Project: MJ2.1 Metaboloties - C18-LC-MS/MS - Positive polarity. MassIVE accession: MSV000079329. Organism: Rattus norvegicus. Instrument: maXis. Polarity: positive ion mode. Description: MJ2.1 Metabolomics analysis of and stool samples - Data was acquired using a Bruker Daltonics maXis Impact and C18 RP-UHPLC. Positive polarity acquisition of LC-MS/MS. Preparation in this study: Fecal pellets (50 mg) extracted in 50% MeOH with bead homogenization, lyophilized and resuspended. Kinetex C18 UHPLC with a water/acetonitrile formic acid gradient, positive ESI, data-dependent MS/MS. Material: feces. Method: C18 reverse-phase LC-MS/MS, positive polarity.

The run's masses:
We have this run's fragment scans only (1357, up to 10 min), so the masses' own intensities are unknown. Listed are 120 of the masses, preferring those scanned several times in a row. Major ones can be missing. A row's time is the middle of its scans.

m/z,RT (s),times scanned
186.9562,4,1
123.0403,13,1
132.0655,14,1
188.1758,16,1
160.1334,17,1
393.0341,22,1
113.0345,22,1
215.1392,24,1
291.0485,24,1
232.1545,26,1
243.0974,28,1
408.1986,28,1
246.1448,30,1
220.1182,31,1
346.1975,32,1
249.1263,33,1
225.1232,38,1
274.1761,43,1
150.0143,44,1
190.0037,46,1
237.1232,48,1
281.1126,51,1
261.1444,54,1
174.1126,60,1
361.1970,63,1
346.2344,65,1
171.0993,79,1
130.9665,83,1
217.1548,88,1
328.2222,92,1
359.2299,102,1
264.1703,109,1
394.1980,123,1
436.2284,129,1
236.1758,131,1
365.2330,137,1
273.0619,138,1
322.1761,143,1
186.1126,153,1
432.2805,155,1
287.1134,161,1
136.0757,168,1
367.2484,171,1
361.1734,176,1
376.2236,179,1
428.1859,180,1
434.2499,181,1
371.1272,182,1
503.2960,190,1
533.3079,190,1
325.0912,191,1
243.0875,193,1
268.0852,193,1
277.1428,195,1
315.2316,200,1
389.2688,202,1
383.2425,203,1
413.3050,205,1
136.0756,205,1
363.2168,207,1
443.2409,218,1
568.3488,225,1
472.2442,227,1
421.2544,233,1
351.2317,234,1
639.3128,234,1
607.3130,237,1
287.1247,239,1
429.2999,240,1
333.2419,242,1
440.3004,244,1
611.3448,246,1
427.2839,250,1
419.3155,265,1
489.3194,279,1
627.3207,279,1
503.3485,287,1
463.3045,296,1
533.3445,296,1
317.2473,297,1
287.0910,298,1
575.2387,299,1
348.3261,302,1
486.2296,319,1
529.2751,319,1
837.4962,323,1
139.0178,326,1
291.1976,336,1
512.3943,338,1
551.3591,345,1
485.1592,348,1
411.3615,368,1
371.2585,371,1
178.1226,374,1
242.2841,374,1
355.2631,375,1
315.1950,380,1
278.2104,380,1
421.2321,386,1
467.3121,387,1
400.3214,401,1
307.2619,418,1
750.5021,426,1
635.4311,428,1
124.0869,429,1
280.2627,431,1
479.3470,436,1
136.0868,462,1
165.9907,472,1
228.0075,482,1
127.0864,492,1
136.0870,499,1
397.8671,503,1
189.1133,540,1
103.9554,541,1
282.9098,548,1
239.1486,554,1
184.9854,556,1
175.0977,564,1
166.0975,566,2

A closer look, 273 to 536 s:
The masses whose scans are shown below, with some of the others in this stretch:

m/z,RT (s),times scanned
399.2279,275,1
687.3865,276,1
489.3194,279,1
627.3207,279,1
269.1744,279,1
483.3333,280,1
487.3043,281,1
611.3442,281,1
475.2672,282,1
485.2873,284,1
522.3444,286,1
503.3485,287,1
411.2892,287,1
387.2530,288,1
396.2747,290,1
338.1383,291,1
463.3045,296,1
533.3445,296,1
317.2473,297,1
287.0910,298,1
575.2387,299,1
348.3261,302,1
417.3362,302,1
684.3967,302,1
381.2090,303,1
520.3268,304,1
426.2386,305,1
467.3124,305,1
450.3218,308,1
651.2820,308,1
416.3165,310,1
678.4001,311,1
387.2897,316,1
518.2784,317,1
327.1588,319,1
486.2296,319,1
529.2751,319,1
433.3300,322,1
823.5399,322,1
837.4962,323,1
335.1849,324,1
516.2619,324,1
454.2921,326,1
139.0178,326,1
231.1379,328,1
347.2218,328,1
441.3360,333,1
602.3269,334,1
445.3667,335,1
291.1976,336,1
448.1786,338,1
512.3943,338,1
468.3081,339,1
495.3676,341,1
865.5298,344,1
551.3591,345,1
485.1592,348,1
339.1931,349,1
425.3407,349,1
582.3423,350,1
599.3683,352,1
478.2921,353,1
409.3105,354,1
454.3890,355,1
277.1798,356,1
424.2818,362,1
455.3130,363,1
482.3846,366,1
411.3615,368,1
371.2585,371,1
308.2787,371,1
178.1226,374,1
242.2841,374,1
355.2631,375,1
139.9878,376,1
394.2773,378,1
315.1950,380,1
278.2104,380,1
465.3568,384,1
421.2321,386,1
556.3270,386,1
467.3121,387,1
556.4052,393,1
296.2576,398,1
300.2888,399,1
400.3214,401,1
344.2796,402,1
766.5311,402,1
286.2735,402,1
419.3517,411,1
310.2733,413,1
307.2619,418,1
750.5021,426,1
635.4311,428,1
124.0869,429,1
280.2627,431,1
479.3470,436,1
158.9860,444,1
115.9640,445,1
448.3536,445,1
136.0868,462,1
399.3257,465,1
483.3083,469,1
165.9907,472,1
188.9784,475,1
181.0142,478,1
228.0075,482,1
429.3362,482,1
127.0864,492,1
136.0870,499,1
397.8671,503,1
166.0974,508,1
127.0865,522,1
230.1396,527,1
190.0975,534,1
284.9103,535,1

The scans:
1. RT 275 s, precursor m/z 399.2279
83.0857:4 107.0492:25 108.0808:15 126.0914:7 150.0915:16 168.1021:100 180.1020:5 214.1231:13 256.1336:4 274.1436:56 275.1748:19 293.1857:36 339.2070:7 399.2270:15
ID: Likely formula C23H30N2O4 ([M+H]+, ion C23H31N2O4+). Estimated probability 0.84.
Annotated peaks: 83.0857 C6H11+; 107.0492 C7H7O+; 108.0808 C7H10N+; 126.0914 C7H12NO+; 150.0915 C9H12NO+; 168.1021 C9H14NO2+; 180.1020 C10H14NO2+; 214.1231 C14H16NO+; 256.1336 C16H18NO2+; 274.1436 C16H20NO3+; 275.1748 C16H23N2O2+; 293.1857 C16H25N2O3+; 339.2070 C21H27N2O2+; 399.2270 precursor

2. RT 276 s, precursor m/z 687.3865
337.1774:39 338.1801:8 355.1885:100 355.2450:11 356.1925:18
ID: Ion formula C40H56NaO8+; adduct and structure open. Estimated probability 0.96.
Annotated peaks: 337.1774 C20H26NaO3+; 355.1885 C20H28NaO4+; 355.2450 C18H36NaO5+

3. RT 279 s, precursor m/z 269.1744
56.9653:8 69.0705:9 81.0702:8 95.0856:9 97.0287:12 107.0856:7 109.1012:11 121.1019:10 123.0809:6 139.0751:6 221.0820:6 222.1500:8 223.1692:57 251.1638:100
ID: Likely formula C15H24O4 ([M+H]+, ion C15H25O4+). Estimated probability 0.95.
Annotated peaks: 69.0705 C5H9+; 81.0702 C6H9+; 95.0856 C7H11+; 97.0287 C5H5O2+; 107.0856 C8H11+; 109.1012 C8H13+; 121.1019 C9H13+; 123.0809 C8H11O+; 139.0751 C8H11O2+; 223.1692 C14H23O2+; 251.1638 C15H23O3+

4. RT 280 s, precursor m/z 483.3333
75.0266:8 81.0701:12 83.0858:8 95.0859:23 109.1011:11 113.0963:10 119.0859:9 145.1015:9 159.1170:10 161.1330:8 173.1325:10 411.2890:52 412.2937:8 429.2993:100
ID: Likely formula C27H46O7 ([M+H]+, ion C27H47O7+). Estimated probability 0.90.
Annotated peaks: 81.0701 C6H9+; 83.0858 C6H11+; 95.0859 C7H11+; 109.1011 C8H13+; 113.0963 C7H13O+; 119.0859 C9H11+; 145.1015 C11H13+; 159.1170 C12H15+; 161.1330 C12H17+; 173.1325 C13H17+; 411.2890 C27H39O3+; 429.2993 C27H41O4+

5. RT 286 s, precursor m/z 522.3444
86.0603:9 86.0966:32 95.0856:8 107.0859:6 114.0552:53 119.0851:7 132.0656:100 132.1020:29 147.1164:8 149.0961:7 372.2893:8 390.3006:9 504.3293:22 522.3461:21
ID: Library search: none. Ranked ion formulas (unconfirmed): C29H48NO7+ 0.12. Fragments with one fitting formula: 149.0961 C10H13O+, 147.1164 C11H15+, 132.1020 C6H14NO2+, 132.0656 C5H10NO3+, 119.0851 C9H11+, 114.0552 C5H8NO2+, 107.0859 C8H11+, 95.0856 C7H11+, 86.0966 C5H12N+, 86.0603 C4H8NO+.

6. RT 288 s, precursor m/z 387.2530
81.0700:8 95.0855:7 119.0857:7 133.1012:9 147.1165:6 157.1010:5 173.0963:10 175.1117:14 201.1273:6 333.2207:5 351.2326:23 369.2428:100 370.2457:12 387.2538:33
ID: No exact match. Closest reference: a known compound, CC(CCC(=O)O)C1CCC2C3CC(=O)C4CC(O)CCC4(C)C3CCC12C ([M+H-H2O]+ 373.2737), shifted by +13.9793 (+O -H2). That gives C24H35O4+. Treat the relationship as a lead only.
Annotated peaks: 95.0855 C7H11+; 119.0857 C9H11+; 133.1012 C10H13+; 147.1165 C11H15+; 157.1010 C12H13+; 173.0963 C12H13O+; 175.1117 C12H15O+; 201.1273 C14H17O+; 333.2207 C24H29O+; 351.2326 C24H31O2+; 369.2428 C24H33O3+; 387.2538 precursor

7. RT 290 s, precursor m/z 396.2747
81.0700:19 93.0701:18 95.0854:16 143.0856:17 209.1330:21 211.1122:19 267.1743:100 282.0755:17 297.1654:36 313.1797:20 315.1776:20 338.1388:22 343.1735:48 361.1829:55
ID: Likely formula C22H34O5 ([M+NH4]+, ion C22H38NO5+). Estimated probability 0.91.
Annotated peaks: 81.0700 C6H9+; 93.0701 C7H9+; 95.0854 C7H11+; 143.0856 C11H11+; 209.1330 C16H17+; 211.1122 C15H15O+; 267.1743 C19H23O+

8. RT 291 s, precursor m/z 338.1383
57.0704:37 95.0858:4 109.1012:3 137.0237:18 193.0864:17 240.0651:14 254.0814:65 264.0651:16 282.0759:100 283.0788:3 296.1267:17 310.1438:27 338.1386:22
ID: Ion formula C20H20NO4+; adduct and structure open. Estimated probability 0.92.
Annotated peaks: 57.0704 C4H9+; 95.0858 C7H11+; 137.0237 C7H5O3+; 193.0864 C11H13O3+; 240.0651 C14H10NO3+; 254.0814 C15H12NO3+; 264.0651 C16H10NO3+; 282.0759 C16H12NO4+; 310.1438 C19H20NO3+; 338.1386 precursor

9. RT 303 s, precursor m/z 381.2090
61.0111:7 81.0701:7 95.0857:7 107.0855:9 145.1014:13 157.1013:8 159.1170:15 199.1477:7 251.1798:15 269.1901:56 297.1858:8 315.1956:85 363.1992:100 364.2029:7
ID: Tentative composition C21H33O4S+. Estimated probability 0.54.
Annotated peaks: 61.0111 C2H5S+; 81.0701 C6H9+; 95.0857 C7H11+; 107.0855 C8H11+; 145.1014 C11H13+; 157.1013 C12H13+; 159.1170 C12H15+; 199.1477 C15H19+; 251.1798 C19H23+; 269.1901 C19H25O+; 297.1858 C20H25O2+; 315.1956 C20H27O3+; 363.1992 C21H31O3S+

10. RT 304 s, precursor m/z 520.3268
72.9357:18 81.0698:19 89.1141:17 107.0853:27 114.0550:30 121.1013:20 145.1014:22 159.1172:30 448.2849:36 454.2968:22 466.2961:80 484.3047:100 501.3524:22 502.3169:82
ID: Tentative composition C29H46NO7+. Estimated probability 0.75.
Annotated peaks: 81.0698 C6H9+; 107.0853 C8H11+; 114.0550 C5H8NO2+; 121.1013 C9H13+; 145.1014 C11H13+; 159.1172 C12H15+; 448.2849 C29H38NO3+; 454.2968 C28H40NO4+; 466.2961 C29H40NO4+; 484.3047 C29H42NO5+; 502.3169 C29H44NO6+

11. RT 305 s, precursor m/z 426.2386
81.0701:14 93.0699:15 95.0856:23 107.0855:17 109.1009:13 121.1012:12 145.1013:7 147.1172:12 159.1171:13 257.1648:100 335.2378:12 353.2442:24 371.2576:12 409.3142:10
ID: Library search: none. No formula scored well. Fragments with one fitting formula: 159.1171 C12H15+, 147.1172 C11H15+, 145.1013 C11H13+, 121.1012 C9H13+, 109.1009 C8H13+, 107.0855 C8H11+, 95.0856 C7H11+, 93.0699 C7H9+, 81.0701 C6H9+.

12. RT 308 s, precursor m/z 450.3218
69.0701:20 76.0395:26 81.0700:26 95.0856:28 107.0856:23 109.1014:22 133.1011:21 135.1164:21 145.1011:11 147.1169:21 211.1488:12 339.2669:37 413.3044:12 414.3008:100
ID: [M+H]+ of C26H43NO5: glycodeoxycholic acid, CC(CCC(=O)NCC(=O)O)C1CCC2C3CCC4CC(O)CCC4(C)C3CC(O)C12C, or an isomer much like it. Estimated probability 0.93.
Ranked candidates for C26H43NO5 [M+H]+: glycodeoxycholic acid, CC(CCC(=O)NCC(=O)O)C1CCC2C3CCC4CC(O)CCC4(C)C3CC(O)C12C: 48%; Glycoursodeoxycholic acid, CC(CCC(=O)NCC(=O)O)C1CCC2C3C(O)CC4CC(O)CCC4(C)C3CCC12C: 10%; CC(CCC(=O)NCC(=O)O)C1CCC2C3C(O)CC4CCCCC4(C)C3CC(O)C12C (in silico): 3%; something else: 39%
Annotated peaks: 69.0701 C5H9+; 76.0395 C2H6NO2+; 81.0700 C6H9+; 95.0856 C7H11+; 107.0856 C8H11+; 109.1014 C8H13+; 133.1011 C10H13+; 135.1164 C10H15+; 145.1011 C11H13+; 147.1169 C11H15+; 211.1488 C16H19+; 339.2669 C24H35O+; 414.3008 C26H40NO3+

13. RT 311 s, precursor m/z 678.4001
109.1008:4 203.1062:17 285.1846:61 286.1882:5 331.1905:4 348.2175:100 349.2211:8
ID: Tentative composition C40H56NO8+. Another ion of the same compound would help confirm this. Estimated probability 0.67.
Annotated peaks: 109.1008 C8H13+; 203.1062 C13H15O2+; 285.1846 C19H25O2+; 348.2175 C20H30NO4+

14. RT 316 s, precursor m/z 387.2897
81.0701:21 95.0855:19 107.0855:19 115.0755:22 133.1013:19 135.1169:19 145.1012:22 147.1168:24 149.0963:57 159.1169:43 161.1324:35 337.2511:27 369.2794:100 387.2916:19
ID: Ion formula C25H39O3+; adduct and structure open. Estimated probability 1.00. Likely class: Steroids and steroid derivatives.
Annotated peaks: 81.0701 C6H9+; 95.0855 C7H11+; 107.0855 C8H11+; 115.0755 C6H11O2+; 133.1013 C10H13+; 135.1169 C10H15+; 145.1012 C11H13+; 147.1168 C11H15+; 149.0963 C10H13O+; 159.1169 C12H15+; 161.1324 C12H17+; 369.2794 C25H37O2+; 387.2916 precursor

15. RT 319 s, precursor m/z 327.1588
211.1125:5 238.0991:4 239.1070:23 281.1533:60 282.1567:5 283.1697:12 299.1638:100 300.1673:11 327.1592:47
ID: Ion formula C20H23O4+; adduct and structure open. Estimated probability 1.00.
Annotated peaks: 211.1125 C15H15O+; 239.1070 C16H15O2+; 281.1533 C19H21O2+; 283.1697 C19H23O2+; 299.1638 C19H23O3+; 327.1592 precursor

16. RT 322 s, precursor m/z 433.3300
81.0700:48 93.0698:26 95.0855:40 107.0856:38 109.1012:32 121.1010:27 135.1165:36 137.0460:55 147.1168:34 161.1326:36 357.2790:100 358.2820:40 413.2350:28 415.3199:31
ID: Tentative composition C27H45O4+. Another ion of the same compound would help confirm this. Estimated probability 0.84.
Annotated peaks: 81.0700 C6H9+; 93.0698 C7H9+; 95.0855 C7H11+; 107.0856 C8H11+; 109.1012 C8H13+; 121.1010 C9H13+; 135.1165 C10H15+; 147.1168 C11H15+; 161.1326 C12H17+; 357.2790 C24H37O2+; 415.3199 C27H43O3+

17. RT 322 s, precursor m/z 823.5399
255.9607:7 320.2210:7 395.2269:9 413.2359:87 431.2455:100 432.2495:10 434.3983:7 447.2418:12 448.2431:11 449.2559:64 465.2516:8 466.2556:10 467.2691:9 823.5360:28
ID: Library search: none. No formula scored well.

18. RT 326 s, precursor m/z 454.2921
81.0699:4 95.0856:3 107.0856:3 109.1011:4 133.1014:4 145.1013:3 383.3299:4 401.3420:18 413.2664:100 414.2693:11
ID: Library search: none. Ranked ion formulas (unconfirmed): C21H45NO7P+ 0.33.

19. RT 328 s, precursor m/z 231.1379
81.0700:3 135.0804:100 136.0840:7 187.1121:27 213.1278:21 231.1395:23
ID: Ion formula C15H19O2+; adduct and structure open. Estimated probability 1.00.
Annotated peaks: 135.0804 C9H11O+; 187.1121 C13H15O+; 213.1278 C15H17O+; 231.1395 precursor

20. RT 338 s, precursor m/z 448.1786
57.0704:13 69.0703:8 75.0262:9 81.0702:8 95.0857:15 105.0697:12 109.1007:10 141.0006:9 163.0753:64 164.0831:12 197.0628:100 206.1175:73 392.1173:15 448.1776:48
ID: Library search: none. Ranked ion formulas (unconfirmed): C23H30NO6S+ 0.80. Assuming C23H30NO6S+: fragments: 392.1173 C19H22NO6S+, 206.1175 C12H16NO2+, 197.0628 C10H13O2S+, 163.0753 C10H11O2+, 141.0006 C6H5O2S+, 109.1007 C8H13+, 105.0697 C8H9+, 95.0857 C7H11+, 81.0702 C6H9+, 75.0262 C3H7S+, 69.0703 C5H9+, 57.0704 C4H9+. Precursor loses C4H8 to 392.1173.

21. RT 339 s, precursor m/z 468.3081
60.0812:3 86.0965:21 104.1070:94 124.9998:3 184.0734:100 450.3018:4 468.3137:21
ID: Level 3: LPC 14:0 | C22H46NO7P | [M+H]+.
Annotated peaks: 86.0965 C5H12N+; 104.1070 C5H14NO+; 184.0734 C5H15NO4P+; 468.3137 precursor

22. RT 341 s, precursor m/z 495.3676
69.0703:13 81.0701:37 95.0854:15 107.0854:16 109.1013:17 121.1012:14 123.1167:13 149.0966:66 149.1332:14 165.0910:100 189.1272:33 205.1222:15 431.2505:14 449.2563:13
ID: Likely formula C29H50O6 ([M+H]+, ion C29H51O6+). Estimated probability 0.94.
Annotated peaks: 69.0703 C5H9+; 81.0701 C6H9+; 95.0854 C7H11+; 107.0854 C8H11+; 109.1013 C8H13+; 121.1012 C9H13+; 123.1167 C9H15+; 149.0966 C10H13O+; 149.1332 C11H17+; 165.0910 C10H13O2+; 189.1272 C13H17O+; 205.1222 C13H17O2+

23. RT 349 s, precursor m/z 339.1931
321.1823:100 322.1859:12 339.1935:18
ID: Likely formula C20H28O3 ([M+Na]+, ion C20H28NaO3+). Estimated probability 0.91.
Ranked candidates for C20H28O3 [M+Na]+: CC(C)(O)c1ccc2c(c1)CCC1C(C)(C(=O)O)CCCC21C: 46%; CC(C)c1ccc2c(c1)C(O)CC1C(C)(C(=O)O)CCCC21C: 10%; something else: 44%
Annotated peaks: 321.1823 C20H26NaO2+; 339.1935 precursor

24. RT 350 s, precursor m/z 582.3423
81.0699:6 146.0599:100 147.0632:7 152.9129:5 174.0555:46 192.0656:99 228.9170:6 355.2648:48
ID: Likely formula C34H47NO7 ([M+H]+, ion C34H48NO7+). Estimated probability 0.96. Likely class: Steroids and steroid derivatives.
Ranked candidates for C34H47NO7 [M+H]+: CC(CCC(=O)O)C1CCC2C3C(O)CC4CC(OC(=O)CC5C(=O)Nc6ccccc65)CCC4(C)C3CC(O)C12C (in silico): 17%; something else: 83%
Annotated peaks: 81.0699 C6H9+; 146.0599 C9H8NO+; 174.0555 C10H8NO2+; 192.0656 C10H10NO3+; 355.2648 C24H35O2+

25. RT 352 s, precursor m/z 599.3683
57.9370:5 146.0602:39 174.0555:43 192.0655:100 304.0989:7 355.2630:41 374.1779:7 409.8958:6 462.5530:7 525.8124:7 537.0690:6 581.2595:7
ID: Comes out with scan 24, and together they fit one molecule, C34H47NO7, as [M+H]+ there and [M+NH4]+ here. That would make the ion C34H51N2O7+.
Ranked candidates for C34H47NO7 [M+NH4]+: CC(CCC(=O)O)C1CCC2C3C(O)CC4CC(OC(=O)CC5C(=O)Nc6ccccc65)CCC4(C)C3CC(O)C12C (in silico): 15%; something else: 85%
Annotated peaks: 146.0602 C9H8NO+; 174.0555 C10H8NO2+; 192.0655 C10H10NO3+; 355.2630 C24H35O2+

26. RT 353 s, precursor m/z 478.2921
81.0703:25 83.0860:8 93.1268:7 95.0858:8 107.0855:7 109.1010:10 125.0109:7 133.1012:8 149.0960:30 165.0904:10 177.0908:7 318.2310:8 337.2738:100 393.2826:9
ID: Lipid: LPE 18:2 (C23H44NO7P, [M+H]+).
Annotated peaks: 81.0703 C6H9+; 83.0860 C6H11+; 95.0858 C7H11+; 107.0855 C8H11+; 109.1010 C8H13+; 133.1012 C10H13+; 149.0960 C10H13O+; 165.0904 C10H13O2+; 177.0908 C11H13O2+; 337.2738 C21H37O3+

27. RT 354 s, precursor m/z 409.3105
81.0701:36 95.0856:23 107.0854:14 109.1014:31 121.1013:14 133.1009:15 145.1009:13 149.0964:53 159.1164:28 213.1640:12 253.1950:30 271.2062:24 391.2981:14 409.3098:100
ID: Tentative composition C28H41O2+. Another ion of the same compound would help confirm this. Estimated probability 0.90.
Annotated peaks: 81.0701 C6H9+; 95.0856 C7H11+; 107.0854 C8H11+; 109.1014 C8H13+; 121.1013 C9H13+; 133.1009 C10H13+; 145.1009 C11H13+; 149.0964 C10H13O+; 159.1164 C12H15+; 213.1640 C16H21+; 253.1950 C19H25+; 271.2062 C19H27O+; 391.2981 C28H39O+; 409.3098 precursor

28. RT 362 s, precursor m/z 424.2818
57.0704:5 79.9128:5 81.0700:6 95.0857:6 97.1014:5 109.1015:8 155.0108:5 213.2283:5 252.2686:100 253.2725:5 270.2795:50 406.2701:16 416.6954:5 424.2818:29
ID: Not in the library, but it fragments like LPE O-16:1 offset by -14.0157 = -CH2. So [M+H]+ of C20H42NO6P. Most simply one CH2 fewer (demethylated form or lower homolog), position undetermined. Treat the relationship as a lead only.
Annotated peaks: 81.0700 C6H9+; 95.0857 C7H11+; 97.1014 C7H13+; 155.0108 C3H8O5P+; 252.2686 C17H34N+; 270.2795 C17H36NO+; 406.2701 C20H41NO5P+; 424.2818 precursor

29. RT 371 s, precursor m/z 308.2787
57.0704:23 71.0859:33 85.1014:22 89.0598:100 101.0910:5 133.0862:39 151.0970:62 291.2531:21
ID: Likely formula C16H34O4 ([M+NH4]+, ion C16H38NO4+). Estimated probability 0.97.
Ranked candidates for C16H34O4 [M+NH4]+: 2-[2-(2-decoxyethoxy)ethoxy]ethanol, CCCCCCCCCCOCCOCCOCCO: 49%; 2-[2-[2-(8-methylnonoxy)ethoxy]ethoxy]ethanol, CC(C)CCCCCCCOCCOCCOCCO: 14%; 2-[2-[2-(3-methylnonoxy)ethoxy]ethoxy]ethanol, CCCCCCC(C)CCOCCOCCOCCO: 6%; 2-[2-[2-(7-methylnonoxy)ethoxy]ethoxy]ethanol, CCC(C)CCCCCCOCCOCCOCCO: 4%; something else: 27%
Annotated peaks: 57.0704 C4H9+; 71.0859 C5H11+; 85.1014 C6H13+; 151.0970 C6H15O4+; 291.2531 C16H35O4+

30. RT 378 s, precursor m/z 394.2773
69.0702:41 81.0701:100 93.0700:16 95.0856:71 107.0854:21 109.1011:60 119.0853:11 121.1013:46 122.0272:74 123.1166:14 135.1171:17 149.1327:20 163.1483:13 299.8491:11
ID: Tentatively S-geranylgeranyl-cysteine, CC(C)=CCCC(C)=CCCC(C)=CCCC(C)=CCSCC(N)C(=O)O (C23H39NO2S, [M+H]+). Estimated probability 0.56.
Ranked candidates for C23H39NO2S [M+H]+: S-geranylgeranyl-cysteine, CC(C)=CCCC(C)=CCCC(C)=CCCC(C)=CCSCC(N)C(=O)O: 56%; CC(C)=CCCC(C)=CCC(C=C(C)CCC=C(C)C)SCC(N)C(=O)O: 6%; CC(C)=CCCC(C)=CCCC(C)=CCCC(C)=CCNC(CS)C(=O)O: 5%; CC(C)=CCCC(C)=CCCC(C)=CCCC(C)=CCOC(=O)C(N)CS: 3%; something else: 30%
Annotated peaks: 69.0702 C5H9+; 81.0701 C6H9+; 93.0700 C7H9+; 95.0856 C7H11+; 107.0854 C8H11+; 109.1011 C8H13+; 119.0853 C9H11+; 121.1013 C9H13+; 122.0272 C3H8NO2S+; 123.1166 C9H15+; 135.1171 C10H15+; 149.1327 C11H17+; 163.1483 C12H19+

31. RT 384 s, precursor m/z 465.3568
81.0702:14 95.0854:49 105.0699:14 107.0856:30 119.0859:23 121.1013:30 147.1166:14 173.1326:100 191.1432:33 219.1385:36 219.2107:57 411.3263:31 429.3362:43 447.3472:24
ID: Ion formula C28H49O5+; adduct and structure open. Estimated probability 0.99.
Annotated peaks: 81.0702 C6H9+; 95.0854 C7H11+; 105.0699 C8H9+; 107.0856 C8H11+; 119.0859 C9H11+; 121.1013 C9H13+; 147.1166 C11H15+; 173.1326 C13H17+; 191.1432 C13H19O+; 219.1385 C14H19O2+; 219.2107 C16H27+; 411.3263 C28H43O2+; 429.3362 C28H45O3+; 447.3472 C28H47O4+

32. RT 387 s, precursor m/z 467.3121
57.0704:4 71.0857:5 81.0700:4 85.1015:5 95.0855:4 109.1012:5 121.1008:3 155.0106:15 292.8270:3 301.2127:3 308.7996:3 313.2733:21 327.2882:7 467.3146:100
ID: Ion formula C28H44NaO4+; adduct and structure open. Another ion of the same compound would help confirm this. Estimated probability 0.90.
Annotated peaks: 57.0704 C4H9+; 71.0857 C5H11+; 81.0700 C6H9+; 85.1015 C6H13+; 95.0855 C7H11+; 109.1012 C8H13+; 121.1008 C9H13+; 301.2127 C18H30NaO2+; 313.2733 C19H37O3+; 327.2882 C20H39O3+; 467.3146 precursor

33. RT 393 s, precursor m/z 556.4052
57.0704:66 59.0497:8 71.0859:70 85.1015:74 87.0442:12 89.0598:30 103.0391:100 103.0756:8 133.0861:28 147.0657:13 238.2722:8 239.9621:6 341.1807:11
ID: Likely formula C27H54O10 ([M+NH4]+, ion C27H58NO10+). Estimated probability 0.97.
Annotated peaks: 57.0704 C4H9+; 59.0497 C3H7O+; 71.0859 C5H11+; 85.1015 C6H13+; 87.0442 C4H7O2+; 89.0598 C4H9O2+; 103.0391 C4H7O3+; 103.0756 C5H11O2+; 133.0861 C6H13O3+; 147.0657 C6H11O4+; 341.1807 C14H29O9+

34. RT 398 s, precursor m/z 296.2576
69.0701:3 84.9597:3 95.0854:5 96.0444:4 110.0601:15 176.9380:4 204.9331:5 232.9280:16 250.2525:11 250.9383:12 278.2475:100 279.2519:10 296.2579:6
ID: Ion formula C18H34NO2+; adduct and structure open. Estimated probability 0.99.
Annotated peaks: 95.0854 C7H11+; 96.0444 C5H6NO+; 110.0601 C6H8NO+; 250.2525 C17H32N+; 278.2475 C18H32NO+; 296.2579 precursor

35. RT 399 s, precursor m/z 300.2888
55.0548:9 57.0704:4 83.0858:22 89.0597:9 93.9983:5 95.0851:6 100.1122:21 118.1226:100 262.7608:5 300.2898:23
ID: Likely formula C18H37NO2 ([M+H]+, ion C18H38NO2+). Estimated probability 0.93.
Ranked candidates for C18H37NO2 [M+H]+: N-(6-hydroxyhexyl)dodecanamide, CCCCCCCCCCCC(=O)NCCCCCCO: 15%; N-(1-hydroxyhexan-2-yl)dodecanamide, CCCCCCCCCCCC(=O)NC(CO)CCCC: 6%; N-[(2R)-1-hydroxy-4-methylpentan-2-yl]dodecanamide, CCCCCCCCCCCC(=O)NC(CO)CC(C)C: 4%; something else: 75%
Annotated peaks: 55.0548 C4H7+; 83.0858 C6H11+; 95.0851 C7H11+; 100.1122 C6H14N+; 118.1226 C6H16NO+; 300.2898 precursor

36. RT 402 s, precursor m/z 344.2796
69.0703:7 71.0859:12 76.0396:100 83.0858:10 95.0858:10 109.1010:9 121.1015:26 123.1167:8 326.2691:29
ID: Ion formula C19H38NO4+; adduct and structure open. Estimated probability 1.00.
Annotated peaks: 69.0703 C5H9+; 71.0859 C5H11+; 76.0396 C2H6NO2+; 83.0858 C6H11+; 95.0858 C7H11+; 109.1010 C8H13+; 121.1015 C9H13+; 123.1167 C9H15+; 326.2691 C19H36NO3+

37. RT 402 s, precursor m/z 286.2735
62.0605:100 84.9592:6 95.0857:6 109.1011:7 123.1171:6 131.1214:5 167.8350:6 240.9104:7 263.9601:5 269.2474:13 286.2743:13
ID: Lipid: NAE 15:0 (C17H35NO2, [M+H]+).
Annotated peaks: 62.0605 C2H8NO+; 95.0857 C7H11+; 109.1011 C8H13+; 123.1171 C9H15+; 269.2474 C17H33O2+; 286.2743 precursor

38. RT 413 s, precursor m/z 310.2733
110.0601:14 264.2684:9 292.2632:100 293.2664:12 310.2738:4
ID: Ion formula C19H36NO2+; adduct and structure open. Estimated probability 1.00.
Annotated peaks: 110.0601 C6H8NO+; 264.2684 C18H34N+; 292.2632 C19H34NO+; 310.2738 precursor

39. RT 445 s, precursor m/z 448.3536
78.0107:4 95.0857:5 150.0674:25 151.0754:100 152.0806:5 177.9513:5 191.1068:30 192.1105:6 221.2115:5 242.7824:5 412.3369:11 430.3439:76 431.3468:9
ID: Ion C26H46N3O3+; neutral C26H45N3O3, RDBE 6; structure open.
Annotated peaks: 95.0857 C7H11+; 150.0674 C9H10O2+•; 151.0754 C9H11O2+; 191.1068 C12H15O2+; 430.3439 C26H44N3O2+

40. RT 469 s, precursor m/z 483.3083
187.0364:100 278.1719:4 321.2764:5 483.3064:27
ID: Ion formula C28H44NaO5+; adduct and structure open. Another ion of the same compound would help confirm this. Estimated probability 0.97.
Annotated peaks: 187.0364 C9H8NaO3+; 321.2764 C19H38NaO2+; 483.3064 precursor

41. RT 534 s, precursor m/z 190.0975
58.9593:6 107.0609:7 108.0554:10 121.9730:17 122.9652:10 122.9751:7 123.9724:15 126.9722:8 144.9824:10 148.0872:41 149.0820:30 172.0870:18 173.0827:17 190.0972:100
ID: Likely formula C10H11N3O ([M+H]+, ion C10H12N3O+).

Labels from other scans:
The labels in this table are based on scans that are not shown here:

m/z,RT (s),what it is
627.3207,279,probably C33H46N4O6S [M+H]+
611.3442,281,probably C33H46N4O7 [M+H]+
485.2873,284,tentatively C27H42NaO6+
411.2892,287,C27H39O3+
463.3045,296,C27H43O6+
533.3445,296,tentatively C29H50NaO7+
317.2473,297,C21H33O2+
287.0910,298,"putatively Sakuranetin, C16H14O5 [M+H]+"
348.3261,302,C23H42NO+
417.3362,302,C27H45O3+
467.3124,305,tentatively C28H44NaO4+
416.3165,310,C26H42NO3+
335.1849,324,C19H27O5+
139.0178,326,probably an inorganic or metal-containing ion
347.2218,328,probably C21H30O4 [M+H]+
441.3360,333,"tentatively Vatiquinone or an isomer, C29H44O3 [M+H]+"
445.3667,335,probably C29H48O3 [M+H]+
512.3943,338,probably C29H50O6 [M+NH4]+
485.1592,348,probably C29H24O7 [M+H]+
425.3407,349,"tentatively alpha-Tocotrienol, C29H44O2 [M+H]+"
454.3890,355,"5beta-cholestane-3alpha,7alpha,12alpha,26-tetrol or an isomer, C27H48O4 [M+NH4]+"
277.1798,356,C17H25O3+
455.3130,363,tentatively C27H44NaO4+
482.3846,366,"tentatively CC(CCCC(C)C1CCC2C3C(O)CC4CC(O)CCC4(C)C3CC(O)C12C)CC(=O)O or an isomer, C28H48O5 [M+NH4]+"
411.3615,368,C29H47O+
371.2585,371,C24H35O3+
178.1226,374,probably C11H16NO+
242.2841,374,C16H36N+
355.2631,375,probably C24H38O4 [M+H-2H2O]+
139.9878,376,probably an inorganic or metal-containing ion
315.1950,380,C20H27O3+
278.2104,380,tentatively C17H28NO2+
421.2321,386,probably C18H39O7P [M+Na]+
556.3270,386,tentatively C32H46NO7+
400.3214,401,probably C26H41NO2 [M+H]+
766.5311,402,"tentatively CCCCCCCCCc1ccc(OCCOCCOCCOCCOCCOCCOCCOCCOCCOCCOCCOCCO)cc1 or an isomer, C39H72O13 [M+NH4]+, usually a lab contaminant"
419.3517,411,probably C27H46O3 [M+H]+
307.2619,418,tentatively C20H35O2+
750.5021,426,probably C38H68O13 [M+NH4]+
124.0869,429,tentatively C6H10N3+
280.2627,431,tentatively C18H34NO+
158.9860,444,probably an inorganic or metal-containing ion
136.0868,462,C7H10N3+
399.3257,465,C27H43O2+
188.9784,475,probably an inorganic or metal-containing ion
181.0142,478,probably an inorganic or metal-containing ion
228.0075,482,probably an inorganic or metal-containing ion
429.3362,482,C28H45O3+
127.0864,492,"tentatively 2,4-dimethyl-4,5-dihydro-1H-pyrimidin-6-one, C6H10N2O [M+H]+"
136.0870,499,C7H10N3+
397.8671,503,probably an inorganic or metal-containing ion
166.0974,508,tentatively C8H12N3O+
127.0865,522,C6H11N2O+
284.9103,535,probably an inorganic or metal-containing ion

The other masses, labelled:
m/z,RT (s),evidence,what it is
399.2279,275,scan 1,probably C23H30N2O4 [M+H]+
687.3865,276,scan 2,C40H56NaO8+
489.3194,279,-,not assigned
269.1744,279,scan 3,probably C15H24O4 [M+H]+
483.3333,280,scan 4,probably C27H46O7 [M+H]+
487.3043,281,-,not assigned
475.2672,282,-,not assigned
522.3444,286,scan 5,not assigned
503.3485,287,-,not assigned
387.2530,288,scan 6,C24H35O4+
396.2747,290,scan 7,probably C22H34O5 [M+NH4]+
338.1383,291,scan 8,C20H20NO4+
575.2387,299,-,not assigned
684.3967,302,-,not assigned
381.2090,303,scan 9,tentatively C21H33O4S+
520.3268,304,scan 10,tentatively C29H46NO7+
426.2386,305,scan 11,not assigned
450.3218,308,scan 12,"glycodeoxycholic acid or an isomer, C26H43NO5 [M+H]+"
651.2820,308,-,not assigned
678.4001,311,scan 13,tentatively C40H56NO8+
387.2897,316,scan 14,C25H39O3+
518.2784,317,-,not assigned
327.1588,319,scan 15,C20H23O4+
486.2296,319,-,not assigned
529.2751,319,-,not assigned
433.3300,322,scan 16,tentatively C27H45O4+
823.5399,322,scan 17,not assigned
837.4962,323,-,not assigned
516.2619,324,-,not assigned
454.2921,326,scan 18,not assigned
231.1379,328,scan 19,C15H19O2+
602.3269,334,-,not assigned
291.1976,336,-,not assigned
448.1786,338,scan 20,not assigned
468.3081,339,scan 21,"LPC 14:0, C22H46NO7P [M+H]+"
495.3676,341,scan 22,probably C29H50O6 [M+H]+
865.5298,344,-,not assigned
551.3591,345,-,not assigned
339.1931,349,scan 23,probably C20H28O3 [M+Na]+
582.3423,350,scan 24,probably C34H47NO7 [M+H]+
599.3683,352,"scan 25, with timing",probably [M+NH4]+ of the molecule that gives 582.3423 (C34H47NO7)
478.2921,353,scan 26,"LPE 18:2, C23H44NO7P [M+H]+"
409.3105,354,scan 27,tentatively C28H41O2+
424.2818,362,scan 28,probably C20H42NO6P [M+H]+
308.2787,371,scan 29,probably C16H34O4 [M+NH4]+
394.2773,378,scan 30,"tentatively S-geranylgeranyl-cysteine, C23H39NO2S [M+H]+"
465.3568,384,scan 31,C28H49O5+
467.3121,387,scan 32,probably C28H44NaO4+
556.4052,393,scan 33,probably C27H54O10 [M+NH4]+
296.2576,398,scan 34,C18H34NO2+
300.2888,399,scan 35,probably C18H37NO2 [M+H]+
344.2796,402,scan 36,C19H38NO4+
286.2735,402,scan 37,"NAE 15:0, C17H35NO2 [M+H]+"
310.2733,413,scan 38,C19H36NO2+
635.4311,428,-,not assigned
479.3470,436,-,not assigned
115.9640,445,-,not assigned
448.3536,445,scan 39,C26H46N3O3+
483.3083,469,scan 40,probably C28H44NaO5+
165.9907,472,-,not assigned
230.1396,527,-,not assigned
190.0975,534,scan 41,probably C10H11N3O [M+H]+

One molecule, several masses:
- At 350 s, 2 masses probably come from one molecule, C34H47NO7: 582.3423 [M+H]+ and 599.3683 [M+NH4]+.